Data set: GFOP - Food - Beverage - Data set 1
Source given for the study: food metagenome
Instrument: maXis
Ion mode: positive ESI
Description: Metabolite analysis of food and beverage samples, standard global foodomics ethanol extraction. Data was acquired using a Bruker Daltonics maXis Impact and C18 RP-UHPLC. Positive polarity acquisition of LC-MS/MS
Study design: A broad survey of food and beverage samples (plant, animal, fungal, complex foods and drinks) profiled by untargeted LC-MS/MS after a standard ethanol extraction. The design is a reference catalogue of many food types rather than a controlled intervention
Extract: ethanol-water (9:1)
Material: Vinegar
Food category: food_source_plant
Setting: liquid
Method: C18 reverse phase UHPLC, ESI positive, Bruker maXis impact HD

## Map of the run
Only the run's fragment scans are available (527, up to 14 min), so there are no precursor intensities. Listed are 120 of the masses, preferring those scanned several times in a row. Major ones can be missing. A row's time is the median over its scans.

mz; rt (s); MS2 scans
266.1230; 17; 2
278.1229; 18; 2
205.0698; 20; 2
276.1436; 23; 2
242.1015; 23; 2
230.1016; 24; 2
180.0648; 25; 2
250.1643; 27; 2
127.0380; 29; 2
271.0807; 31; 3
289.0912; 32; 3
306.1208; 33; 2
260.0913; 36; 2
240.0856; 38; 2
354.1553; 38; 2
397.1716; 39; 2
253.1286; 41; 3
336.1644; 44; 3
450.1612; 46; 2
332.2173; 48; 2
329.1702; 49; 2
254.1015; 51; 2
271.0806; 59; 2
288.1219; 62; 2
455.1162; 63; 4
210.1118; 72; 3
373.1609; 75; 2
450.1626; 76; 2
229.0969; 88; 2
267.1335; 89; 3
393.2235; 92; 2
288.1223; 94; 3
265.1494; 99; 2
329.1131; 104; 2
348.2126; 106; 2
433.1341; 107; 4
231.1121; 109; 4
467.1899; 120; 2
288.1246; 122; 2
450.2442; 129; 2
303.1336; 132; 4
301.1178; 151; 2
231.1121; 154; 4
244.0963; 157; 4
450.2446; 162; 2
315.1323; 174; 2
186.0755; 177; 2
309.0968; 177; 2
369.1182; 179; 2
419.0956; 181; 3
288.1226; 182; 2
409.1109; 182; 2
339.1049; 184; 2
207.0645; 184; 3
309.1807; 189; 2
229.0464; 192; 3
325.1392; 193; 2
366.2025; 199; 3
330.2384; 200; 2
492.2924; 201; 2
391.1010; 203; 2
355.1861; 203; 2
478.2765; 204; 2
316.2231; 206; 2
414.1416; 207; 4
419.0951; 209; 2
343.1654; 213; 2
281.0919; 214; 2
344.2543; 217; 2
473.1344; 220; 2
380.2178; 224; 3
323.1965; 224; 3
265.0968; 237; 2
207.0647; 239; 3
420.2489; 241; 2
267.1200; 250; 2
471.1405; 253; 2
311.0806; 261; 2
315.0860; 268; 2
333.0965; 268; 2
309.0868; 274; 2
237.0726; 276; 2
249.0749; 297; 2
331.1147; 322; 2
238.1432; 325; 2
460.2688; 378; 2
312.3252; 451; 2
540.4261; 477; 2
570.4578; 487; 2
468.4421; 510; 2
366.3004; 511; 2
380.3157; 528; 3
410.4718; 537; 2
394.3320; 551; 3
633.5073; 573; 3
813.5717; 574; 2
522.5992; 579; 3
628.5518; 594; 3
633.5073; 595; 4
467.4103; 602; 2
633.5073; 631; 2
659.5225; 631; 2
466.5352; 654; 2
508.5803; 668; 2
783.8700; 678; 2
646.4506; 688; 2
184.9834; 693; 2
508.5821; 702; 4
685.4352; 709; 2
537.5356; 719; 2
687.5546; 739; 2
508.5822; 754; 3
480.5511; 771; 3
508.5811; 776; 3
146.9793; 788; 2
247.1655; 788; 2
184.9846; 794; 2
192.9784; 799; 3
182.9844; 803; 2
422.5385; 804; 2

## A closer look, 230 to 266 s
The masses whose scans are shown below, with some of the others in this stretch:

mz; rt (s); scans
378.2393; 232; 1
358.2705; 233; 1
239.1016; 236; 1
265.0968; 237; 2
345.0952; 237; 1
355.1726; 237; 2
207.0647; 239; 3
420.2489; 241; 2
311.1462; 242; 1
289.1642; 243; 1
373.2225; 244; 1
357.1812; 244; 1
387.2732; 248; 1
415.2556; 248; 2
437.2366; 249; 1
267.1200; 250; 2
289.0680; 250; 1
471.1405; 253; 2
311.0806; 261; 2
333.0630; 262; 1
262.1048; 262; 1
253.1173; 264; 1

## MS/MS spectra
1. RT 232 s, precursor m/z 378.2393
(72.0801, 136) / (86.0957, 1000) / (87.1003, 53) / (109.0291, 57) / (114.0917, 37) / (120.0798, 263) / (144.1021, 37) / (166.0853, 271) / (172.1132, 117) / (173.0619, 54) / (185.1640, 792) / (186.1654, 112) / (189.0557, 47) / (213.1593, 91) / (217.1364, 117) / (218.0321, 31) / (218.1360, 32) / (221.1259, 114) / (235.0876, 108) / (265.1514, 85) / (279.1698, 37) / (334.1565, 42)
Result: Likely formula C20H31N3O4 ([M+H]+, ion C20H32N3O4+).
Structure candidates for C20H31N3O4 [M+H]+, most likely first: Val-Leu-Phe, CC(C)CC(NC(=O)C(N)C(C)C)C(=O)NC(Cc1ccccc1)C(=O)O 19%; Val-Ile-Phe, CCC(C)C(NC(=O)C(N)C(C)C)C(=O)NC(Cc1ccccc1)C(=O)O 8%; other 73%
Fragment ions: 265.1514 C14H21N2O3+; 221.1259 C12H17N2O2+; 213.1593 C11H21N2O2+; 185.1640 C10H21N2O+; 166.0853 C9H12NO2+; 120.0798 C8H10N+; 109.0291 C6H5O2+; 86.0957 C5H12N+; 72.0801 C4H10N+

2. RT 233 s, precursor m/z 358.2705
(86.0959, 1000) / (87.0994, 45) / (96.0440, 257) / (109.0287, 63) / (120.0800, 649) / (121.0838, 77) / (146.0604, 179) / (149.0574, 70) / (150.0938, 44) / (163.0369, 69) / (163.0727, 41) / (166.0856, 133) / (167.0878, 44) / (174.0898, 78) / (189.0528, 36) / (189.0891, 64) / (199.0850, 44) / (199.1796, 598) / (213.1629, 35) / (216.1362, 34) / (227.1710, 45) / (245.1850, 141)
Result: Likely formula C18H35N3O4 ([M+H]+, ion C18H36N3O4+).
Structure candidates for C18H35N3O4 [M+H]+, most likely first: Leu-leu-leu, CC(C)CC(N)C(=O)NC(CC(C)C)C(=O)NC(CC(C)C)C(=O)O 13%; Leu-Leu-Ile, CCC(C)C(NC(=O)C(CC(C)C)NC(=O)C(N)CC(C)C)C(=O)O 4%; Ile-Ile-Ile, CCC(C)C(N)C(=O)NC(C(=O)NC(C(=O)O)C(C)CC)C(C)CC 3%; other 80%
Fragment ions: 245.1850 C12H25N2O3+; 199.1796 C11H23N2O+; 189.0891 C12H13O2+; 174.0898 C11H12NO+; 166.0856 C9H12NO2+; 146.0604 C9H8NO+; 120.0800 C8H10N+; 109.0287 C6H5O2+; 96.0440 C5H6NO+; 86.0959 C5H12N+

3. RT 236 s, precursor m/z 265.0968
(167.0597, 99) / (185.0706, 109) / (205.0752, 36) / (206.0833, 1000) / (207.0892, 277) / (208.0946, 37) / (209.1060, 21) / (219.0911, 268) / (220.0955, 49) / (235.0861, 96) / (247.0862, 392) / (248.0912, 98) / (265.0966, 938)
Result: Likely Perlolyrine, OCc1ccc(-c2nccc3c2[nH]c2ccccc23)o1 (C16H12N2O2, [M+H]+).
Structure candidates for C16H12N2O2 [M+H]+, most likely first: Perlolyrine, OCc1ccc(-c2nccc3c2[nH]c2ccccc23)o1 74%; other 26%
Fragment ions: 265.0966 precursor; 247.0862 C16H11N2O+; 235.0861 C15H11N2O+; 219.0911 C15H11N2+; 185.0706 C11H9N2O+; 167.0597 C11H7N2+ (*c1nccc2c1[nH]c1ccccc12)

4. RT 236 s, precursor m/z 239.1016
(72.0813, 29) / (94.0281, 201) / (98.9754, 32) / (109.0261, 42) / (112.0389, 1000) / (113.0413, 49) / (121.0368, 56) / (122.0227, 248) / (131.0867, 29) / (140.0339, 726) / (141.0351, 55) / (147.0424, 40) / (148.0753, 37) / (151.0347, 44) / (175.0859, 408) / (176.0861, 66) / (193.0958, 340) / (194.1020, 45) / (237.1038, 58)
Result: Likely formula C11H14N2O4 ([M+H]+, ion C11H15N2O4+).
Structure candidates for C11H14N2O4 [M+H]+, most likely first: CC(C)C(NC(=O)c1cccc(=O)[nH]1)C(=O)O 12%; CC(C)C(NC(=O)c1ncccc1O)C(=O)O (in silico) 7%; other 81%
Fragment ions: 193.0958 C10H13N2O2+; 175.0859 C10H11N2O+; 147.0424 C9H7O2+; 140.0339 C6H6NO3+; 122.0227 C6H4NO2+; 112.0389 C5H6NO2+; 94.0281 C5H4NO+

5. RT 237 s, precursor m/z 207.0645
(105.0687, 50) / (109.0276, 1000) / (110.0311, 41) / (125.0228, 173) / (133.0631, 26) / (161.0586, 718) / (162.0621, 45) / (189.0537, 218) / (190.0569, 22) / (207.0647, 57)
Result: Likely formula C11H10O4 ([M+H]+, ion C11H11O4+).
Fragment ions: 207.0647 precursor; 189.0537 C11H9O3+; 161.0586 C10H9O2+; 125.0228 C6H5O3+; 109.0276 C6H5O2+; 105.0687 C8H9+

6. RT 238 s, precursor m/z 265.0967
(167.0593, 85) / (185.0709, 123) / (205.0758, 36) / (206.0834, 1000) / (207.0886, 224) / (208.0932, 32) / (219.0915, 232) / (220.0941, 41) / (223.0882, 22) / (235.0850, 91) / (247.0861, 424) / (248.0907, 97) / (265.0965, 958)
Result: Likely Perlolyrine, OCc1ccc(-c2nccc3c2[nH]c2ccccc23)o1 (C16H12N2O2, [M+H]+).
Structure candidates for C16H12N2O2 [M+H]+, most likely first: Perlolyrine, OCc1ccc(-c2nccc3c2[nH]c2ccccc23)o1 74%; other 26%
Fragment ions: 265.0965 precursor; 247.0861 C16H11N2O+; 235.0850 C15H11N2O+; 219.0915 C15H11N2+; 185.0709 C11H9N2O+; 167.0593 C11H7N2+ (*c1nccc2c1[nH]c1ccccc12)

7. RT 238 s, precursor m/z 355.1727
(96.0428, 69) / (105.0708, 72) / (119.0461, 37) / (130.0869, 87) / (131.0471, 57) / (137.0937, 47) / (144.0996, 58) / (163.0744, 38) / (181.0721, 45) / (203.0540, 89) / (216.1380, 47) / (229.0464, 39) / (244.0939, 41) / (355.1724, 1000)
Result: Ion formula C16H28NaO7+; adduct and structure open. Another ion of the same compound would help confirm this.

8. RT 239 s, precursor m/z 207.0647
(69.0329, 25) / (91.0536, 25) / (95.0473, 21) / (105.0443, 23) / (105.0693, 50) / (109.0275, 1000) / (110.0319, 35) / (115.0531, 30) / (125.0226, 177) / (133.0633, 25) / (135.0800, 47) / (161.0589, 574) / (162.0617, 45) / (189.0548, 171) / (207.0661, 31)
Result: Ion formula C11H11O4+; adduct and structure open.
Fragment ions: 207.0661 precursor; 189.0548 C11H9O3+; 161.0589 C10H9O2+; 135.0800 C9H11O+; 125.0226 C6H5O3+; 109.0275 C6H5O2+; 105.0693 C8H9+

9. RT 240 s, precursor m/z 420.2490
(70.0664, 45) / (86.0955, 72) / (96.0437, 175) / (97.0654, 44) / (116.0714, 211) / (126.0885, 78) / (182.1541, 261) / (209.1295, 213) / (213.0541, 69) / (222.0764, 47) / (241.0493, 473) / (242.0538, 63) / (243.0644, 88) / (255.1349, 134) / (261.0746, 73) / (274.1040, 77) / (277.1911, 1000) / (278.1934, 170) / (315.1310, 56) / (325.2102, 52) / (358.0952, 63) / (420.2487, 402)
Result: Best ion formula, uncertain: C22H34N3O5+.
Fragment ions: 420.2487 precursor; 325.2102 C17H29N2O4+; 277.1911 C16H25N2O2+; 274.1040 C15H16NO4+; 261.0746 C14H13O5+; 222.0764 C11H12NO4+; 213.0541 C13H9O3+; 182.1541 C11H20NO+; 116.0714 C5H10NO2+; 97.0654 C6H9O+; 96.0437 C5H6NO+; 86.0955 C5H12N+

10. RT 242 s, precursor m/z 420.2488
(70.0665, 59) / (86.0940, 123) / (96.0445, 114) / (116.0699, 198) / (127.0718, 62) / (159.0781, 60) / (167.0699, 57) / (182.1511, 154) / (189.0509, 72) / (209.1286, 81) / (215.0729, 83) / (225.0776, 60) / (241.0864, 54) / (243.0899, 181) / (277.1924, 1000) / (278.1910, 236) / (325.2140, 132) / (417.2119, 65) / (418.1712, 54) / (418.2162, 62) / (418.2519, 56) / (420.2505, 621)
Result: Best ion formula, uncertain: C22H34N3O5+. Class: Carboxylic acids and derivatives.
Fragment ions: 420.2505 precursor; 278.1910 C20H24N+; 277.1924 C21H25+; 209.1286 C11H17N2O2+; 189.0509 C6H9N2O5+; 167.0699 C9H11O3+; 116.0699 C5H10NO2+; 96.0445 C5H6NO+

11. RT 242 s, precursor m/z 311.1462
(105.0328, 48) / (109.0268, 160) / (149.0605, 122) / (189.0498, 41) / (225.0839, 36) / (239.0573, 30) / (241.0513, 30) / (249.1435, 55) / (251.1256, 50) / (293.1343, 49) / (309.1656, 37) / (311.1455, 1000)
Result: Best ion formula, uncertain: C14H24NaO6+.
Fragment ions: 311.1455 precursor; 293.1343 C14H22NaO5+; 249.1435 C13H22NaO3+; 105.0328 C7H5O+

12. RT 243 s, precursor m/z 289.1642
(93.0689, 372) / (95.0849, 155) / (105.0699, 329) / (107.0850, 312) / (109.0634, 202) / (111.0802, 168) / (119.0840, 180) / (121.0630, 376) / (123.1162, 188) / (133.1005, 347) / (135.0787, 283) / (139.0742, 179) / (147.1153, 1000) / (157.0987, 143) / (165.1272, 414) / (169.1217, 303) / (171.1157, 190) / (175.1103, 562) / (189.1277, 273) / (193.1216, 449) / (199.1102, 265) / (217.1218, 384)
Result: Likely formula C14H24O6 ([M+H]+, ion C14H25O6+).
Structure candidates for C14H24O6 [M+H]+, most likely first: 3,10-dihydroxy-4,9-dimethyldodec-6-enedioic acid, CC(CC=CCC(C)C(O)CC(=O)O)C(O)CC(=O)O 48%; other 52%
Fragment ions: 217.1218 C14H17O2+; 199.1102 C14H15O+; 193.1216 C12H17O2+; 189.1277 C13H17O+; 175.1103 C12H15O+; 171.1157 C13H15+; 169.1217 C10H17O2+; 165.1272 C11H17O+; 147.1153 C11H15+; 139.0742 C8H11O2+; 135.0787 C9H11O+; 133.1005 C10H13+; 123.1162 C9H15+; 121.0630 C8H9O+; 119.0840 C9H11+; 111.0802 C7H11O+; 109.0634 C7H9O+; 107.0850 C8H11+; 105.0699 C8H9+; 95.0849 C7H11+; 93.0689 C7H9+

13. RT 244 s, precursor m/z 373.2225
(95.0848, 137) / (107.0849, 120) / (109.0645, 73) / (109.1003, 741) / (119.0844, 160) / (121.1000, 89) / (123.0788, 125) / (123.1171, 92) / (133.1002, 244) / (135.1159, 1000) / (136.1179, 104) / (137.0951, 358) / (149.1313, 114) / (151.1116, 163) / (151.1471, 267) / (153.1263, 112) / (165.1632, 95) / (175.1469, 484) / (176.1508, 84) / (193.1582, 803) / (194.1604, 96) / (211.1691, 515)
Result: Likely formula C19H32O7 ([M+H]+, ion C19H33O7+).
Structure candidates for C19H32O7 [M+H]+, most likely first: CC1=CC(=O)CC(C)(C)C1CCC(C)OC1OC(CO)C(O)C(O)C1O 12%; other 88%
Fragment ions: 211.1691 C13H23O2+; 193.1582 C13H21O+; 175.1469 C13H19+; 165.1632 C12H21+; 153.1263 C10H17O+; 151.1471 C11H19+; 151.1116 C10H15O+; 149.1313 C11H17+; 137.0951 C9H13O+; 135.1159 C10H15+; 133.1002 C10H13+; 123.1171 C9H15+; 123.0788 C8H11O+; 121.1000 C9H13+; 119.0844 C9H11+; 109.1003 C8H13+; 109.0645 C7H9O+; 107.0849 C8H11+; 95.0848 C7H11+

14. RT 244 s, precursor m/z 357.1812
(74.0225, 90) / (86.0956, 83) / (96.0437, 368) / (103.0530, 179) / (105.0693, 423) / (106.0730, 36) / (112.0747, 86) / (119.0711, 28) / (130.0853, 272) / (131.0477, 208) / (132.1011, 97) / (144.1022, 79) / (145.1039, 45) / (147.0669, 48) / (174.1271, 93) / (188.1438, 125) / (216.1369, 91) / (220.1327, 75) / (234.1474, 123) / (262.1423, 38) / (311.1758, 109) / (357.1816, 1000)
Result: Candidate ion formulas, none certain: C20H25N2O4+ 0.90. Top candidate: [M+H]+ of C20H24N2O4. Assuming C20H25N2O4+: peaks explained: 311.1758 C19H23N2O2+, 262.1423 C15H20NO3+, 234.1474 C14H20NO2+, 220.1327 C13H18NO2+, 216.1369 C14H18NO+, 188.1438 C13H18N+, 174.1271 C12H16N+, 144.1022 C7H14NO2+, 132.1011 C6H14NO2+, 131.0477 C9H7O+, 130.0853 C6H12NO2+, 119.0711 C5H11O3+, 112.0747 C6H10NO+, 105.0693 C8H9+, 103.0530 C8H7+, 96.0437 C5H6NO+, 86.0956 C5H12N+, 74.0225 C2H4NO2+. Precursor loses CH2O2 to 311.1758.

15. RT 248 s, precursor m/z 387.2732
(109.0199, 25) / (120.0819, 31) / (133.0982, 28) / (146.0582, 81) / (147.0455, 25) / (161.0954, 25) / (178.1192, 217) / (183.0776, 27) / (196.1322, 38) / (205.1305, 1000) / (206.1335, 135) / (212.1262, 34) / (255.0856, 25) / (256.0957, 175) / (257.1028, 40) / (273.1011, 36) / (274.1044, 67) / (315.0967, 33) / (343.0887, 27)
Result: Best ion formula, uncertain: C20H36N4NaO2+.
Fragment ions: 205.1305 C10H18N2NaO+; 178.1192 C9H17NNaO+

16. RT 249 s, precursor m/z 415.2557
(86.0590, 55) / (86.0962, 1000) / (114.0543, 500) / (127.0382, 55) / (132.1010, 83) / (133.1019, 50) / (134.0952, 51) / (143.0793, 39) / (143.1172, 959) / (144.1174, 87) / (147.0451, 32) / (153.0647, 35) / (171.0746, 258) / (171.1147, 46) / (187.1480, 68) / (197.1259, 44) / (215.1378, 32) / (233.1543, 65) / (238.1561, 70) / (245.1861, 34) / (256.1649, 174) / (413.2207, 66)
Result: Low-mass fragments fit 114.0543 C5H8NO2+, 86.0962 C5H12N+, 86.0590 C4H8NO+. Possible markers: 86.0962 (leucine or isoleucine immonium).

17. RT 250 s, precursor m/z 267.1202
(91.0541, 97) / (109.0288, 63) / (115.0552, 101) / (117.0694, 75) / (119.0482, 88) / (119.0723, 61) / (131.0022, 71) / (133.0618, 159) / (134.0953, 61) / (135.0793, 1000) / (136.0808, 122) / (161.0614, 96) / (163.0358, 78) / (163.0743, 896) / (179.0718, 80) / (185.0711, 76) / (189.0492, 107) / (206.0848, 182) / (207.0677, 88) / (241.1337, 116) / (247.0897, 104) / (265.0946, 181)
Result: Likely formula C12H20O5 ([M+Na]+, ion C12H20NaO5+). This scan alone may not settle the call.
Fragment ions: 163.0743 C10H11O2+; 163.0358 C7H8NaO3+; 135.0793 C9H11O+; 133.0618 C7H10NaO+; 119.0482 C8H7O+; 117.0694 C9H9+; 109.0288 C6H5O2+; 91.0541 C7H7+

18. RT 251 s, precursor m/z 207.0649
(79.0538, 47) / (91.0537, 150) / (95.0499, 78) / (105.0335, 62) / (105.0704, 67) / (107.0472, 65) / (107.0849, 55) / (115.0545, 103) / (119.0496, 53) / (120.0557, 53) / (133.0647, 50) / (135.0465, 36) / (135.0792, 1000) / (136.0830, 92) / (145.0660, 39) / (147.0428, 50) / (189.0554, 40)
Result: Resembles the [M+H-H2O]+ spectrum of 1-acetyl-2,4-dimethoxybenzene (COc1ccc(C(C)=O)c(OC)c1, m/z 163.0754); the precursor differs by +CO2. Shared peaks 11, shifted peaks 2. That gives C11H11O4+. Treat the relationship as a lead only.
Fragment ions: 147.0428 C9H7O2+; 135.0792 C9H11O+; 133.0647 C9H9O+; 119.0496 C8H7O+; 115.0545 C9H7+; 107.0849 C8H11+; 105.0704 C8H9+; 95.0499 C6H7O+; 91.0537 C7H7+; 79.0538 C6H7+

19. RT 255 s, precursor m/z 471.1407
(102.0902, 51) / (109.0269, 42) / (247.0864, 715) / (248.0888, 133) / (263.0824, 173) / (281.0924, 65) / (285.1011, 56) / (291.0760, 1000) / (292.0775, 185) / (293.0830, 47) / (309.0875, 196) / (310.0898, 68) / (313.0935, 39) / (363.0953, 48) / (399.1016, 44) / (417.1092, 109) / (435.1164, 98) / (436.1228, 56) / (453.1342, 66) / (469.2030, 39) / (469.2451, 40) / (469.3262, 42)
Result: Likely formula C23H22N2O9 ([M+H]+, ion C23H23N2O9+).
Fragment ions: 435.1164 C23H19N2O7+; 417.1092 C23H17N2O6+; 363.0953 C20H15N2O5+; 309.0875 C17H13N2O4+; 291.0760 C17H11N2O3+; 285.1011 C19H13N2O+; 247.0864 C16H11N2O+; 109.0269 C6H5O2+; 102.0902 C5H12NO+

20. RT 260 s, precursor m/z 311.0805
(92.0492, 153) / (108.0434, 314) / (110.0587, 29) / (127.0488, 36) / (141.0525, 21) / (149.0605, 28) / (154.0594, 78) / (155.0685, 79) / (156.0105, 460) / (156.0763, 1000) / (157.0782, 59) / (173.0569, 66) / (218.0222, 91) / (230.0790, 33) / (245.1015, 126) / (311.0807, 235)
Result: [M+H]+ of Sulfadimethoxine (C12H14N4O4S); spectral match. O=S(=O)(Nc1cc(OC)nc(OC)n1)c1ccc(N)cc1 Ambiguous: Sulfadoxine (COc1ncnc(NS(=O)(=O)c2ccc(N)cc2)c1OC) fits too.
Fragment ions: 311.0807 precursor; 245.1015 C12H13N4O2+; 218.0222 C6H8N3O4S+; 156.0763 C6H10N3O2+; 156.0105 C6H6NO2S+; 154.0594 C6H8N3O2+; 127.0488 C5H7N2O2+; 110.0587 C6H8NO+; 108.0434 C6H6NO+; 92.0492 C6H6N+

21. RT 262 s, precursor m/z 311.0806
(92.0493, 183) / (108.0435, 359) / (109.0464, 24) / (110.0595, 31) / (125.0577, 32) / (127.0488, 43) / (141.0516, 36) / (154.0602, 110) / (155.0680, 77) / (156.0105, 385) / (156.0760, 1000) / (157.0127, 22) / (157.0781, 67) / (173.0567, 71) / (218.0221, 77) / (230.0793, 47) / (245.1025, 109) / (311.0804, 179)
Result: Likely Sulfadimethoxine, COc1cc(NS(=O)(=O)c2ccc(N)cc2)nc(OC)n1 (C12H14N4O4S, [M+H]+). Class: Benzene and substituted derivatives.
Structure candidates for C12H14N4O4S [M+H]+, most likely first: Sulfadimethoxine, COc1cc(NS(=O)(=O)c2ccc(N)cc2)nc(OC)n1 79%; sulphamoprine, COc1cc(OC)nc(NS(=O)(=O)c2ccc(N)cc2)n1 9%; Sulfadoxine, COc1ncnc(NS(=O)(=O)c2ccc(N)cc2)c1OC 5%; other 7%
Fragment ions: 311.0804 precursor; 245.1025 C12H13N4O2+; 218.0221 C6H8N3O4S+ (*S(=O)(=O)Nc1cc(OC)nc(OC)n1); 156.0760 C6H10N3O2+ (*Nc1cc(OC)nc(OC)n1); 156.0105 C6H6NO2S+ (*S(=O)(=O)c1ccc(N)cc1); 154.0602 C6H8N3O2+ (*Nc1cc(OC)nc(OC)n1); 127.0488 C5H7N2O2+; 108.0435 C6H6NO+; 92.0493 C6H6N+ (*c1ccc(N)cc1)

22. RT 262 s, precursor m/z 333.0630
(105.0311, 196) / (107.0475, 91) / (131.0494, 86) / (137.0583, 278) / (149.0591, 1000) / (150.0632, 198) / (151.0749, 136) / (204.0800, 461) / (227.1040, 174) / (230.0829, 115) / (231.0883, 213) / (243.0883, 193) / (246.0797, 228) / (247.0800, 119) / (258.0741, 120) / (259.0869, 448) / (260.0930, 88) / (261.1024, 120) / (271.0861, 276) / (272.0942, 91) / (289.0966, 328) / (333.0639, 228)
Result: Elutes with scan 20, and together they fit one molecule, C12H14N4O4S, as [M+H]+ there and [M+Na]+ here. The ion is then C12H14N4NaO4S+.

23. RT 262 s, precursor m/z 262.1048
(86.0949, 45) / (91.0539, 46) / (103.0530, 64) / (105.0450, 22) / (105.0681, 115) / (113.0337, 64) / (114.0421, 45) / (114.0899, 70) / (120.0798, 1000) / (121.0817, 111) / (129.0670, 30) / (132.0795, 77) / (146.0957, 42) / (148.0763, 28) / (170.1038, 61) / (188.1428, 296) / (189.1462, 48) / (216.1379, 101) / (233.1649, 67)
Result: Best ion formula, uncertain: C14H16NO4+. This scan alone may not settle the call.
Fragment ions: 146.0957 C10H12N+; 132.0795 C9H10N+; 120.0798 C8H10N+; 114.0899 C6H12NO+; 105.0681 C8H9+; 103.0530 C8H7+; 91.0539 C7H7+

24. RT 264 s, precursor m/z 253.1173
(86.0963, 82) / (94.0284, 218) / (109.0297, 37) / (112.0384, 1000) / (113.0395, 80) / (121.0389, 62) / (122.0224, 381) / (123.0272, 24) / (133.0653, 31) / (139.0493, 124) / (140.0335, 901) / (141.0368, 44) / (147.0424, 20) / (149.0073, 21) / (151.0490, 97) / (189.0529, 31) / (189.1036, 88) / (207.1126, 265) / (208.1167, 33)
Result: Likely formula C12H16N2O4 ([M+H]+, ion C12H17N2O4+).
Structure candidates for C12H16N2O4 [M+H]+, most likely first: CC(C)CC(NC(=O)c1cccc(=O)[nH]1)C(=O)O 7%; CC(C)CC(NC(=O)c1ncccc1O)C(=O)O (in silico) 5%; CCC(C)C(NC(=O)c1ncccc1O)C(=O)O 3%; other 85%
Fragment ions: 207.1126 C11H15N2O2+; 151.0490 C7H7N2O2+; 140.0335 C6H6NO3+; 139.0493 C6H7N2O2+; 122.0224 C6H4NO2+; 121.0389 C6H5N2O+; 112.0384 C5H6NO2+; 94.0284 C5H4NO+; 86.0963 C5H12N+

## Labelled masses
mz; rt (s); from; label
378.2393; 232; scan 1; probably C20H31N3O4 [M+H]+
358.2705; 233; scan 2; probably C18H35N3O4 [M+H]+
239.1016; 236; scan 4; probably C11H14N2O4 [M+H]+
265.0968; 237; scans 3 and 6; likely Perlolyrine, C16H12N2O2 [M+H]+
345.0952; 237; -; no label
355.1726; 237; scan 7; probably C16H28NaO7+
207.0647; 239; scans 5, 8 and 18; probably C11H10O4 [M+H]+
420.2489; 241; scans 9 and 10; tentatively C22H34N3O5+
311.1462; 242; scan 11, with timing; probably [M+Na]+ of the molecule that gives 289.1642 (C14H24O6)
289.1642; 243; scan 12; probably C14H24O6 [M+H]+
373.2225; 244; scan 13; probably C19H32O7 [M+H]+
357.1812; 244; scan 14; no label
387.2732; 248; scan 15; tentatively C20H36N4NaO2+
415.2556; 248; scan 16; no label
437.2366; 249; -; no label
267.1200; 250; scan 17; probably C12H20O5 [M+Na]+
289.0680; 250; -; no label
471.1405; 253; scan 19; probably C23H22N2O9 [M+H]+
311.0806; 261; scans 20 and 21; putatively Sulfadimethoxine or an isomer, C12H14N4O4S [M+H]+, often an added standard
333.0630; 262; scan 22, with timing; probably [M+Na]+ of the molecule that gives 311.0806 (putatively Sulfadimethoxine or an isomer), often an added standard
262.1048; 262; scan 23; tentatively C14H16NO4+
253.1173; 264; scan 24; probably C12H16N2O4 [M+H]+

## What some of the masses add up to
- At 243 s, 2 masses probably come from one molecule, C14H24O6: 289.1642 [M+H]+ and 311.1462 [M+Na]+.
- At 261 s, 2 masses probably come from one molecule, putatively Sulfadimethoxine or an isomer (C12H14N4O4S), often an added standard: 311.0806 [M+H]+ and 333.0630 [M+Na]+.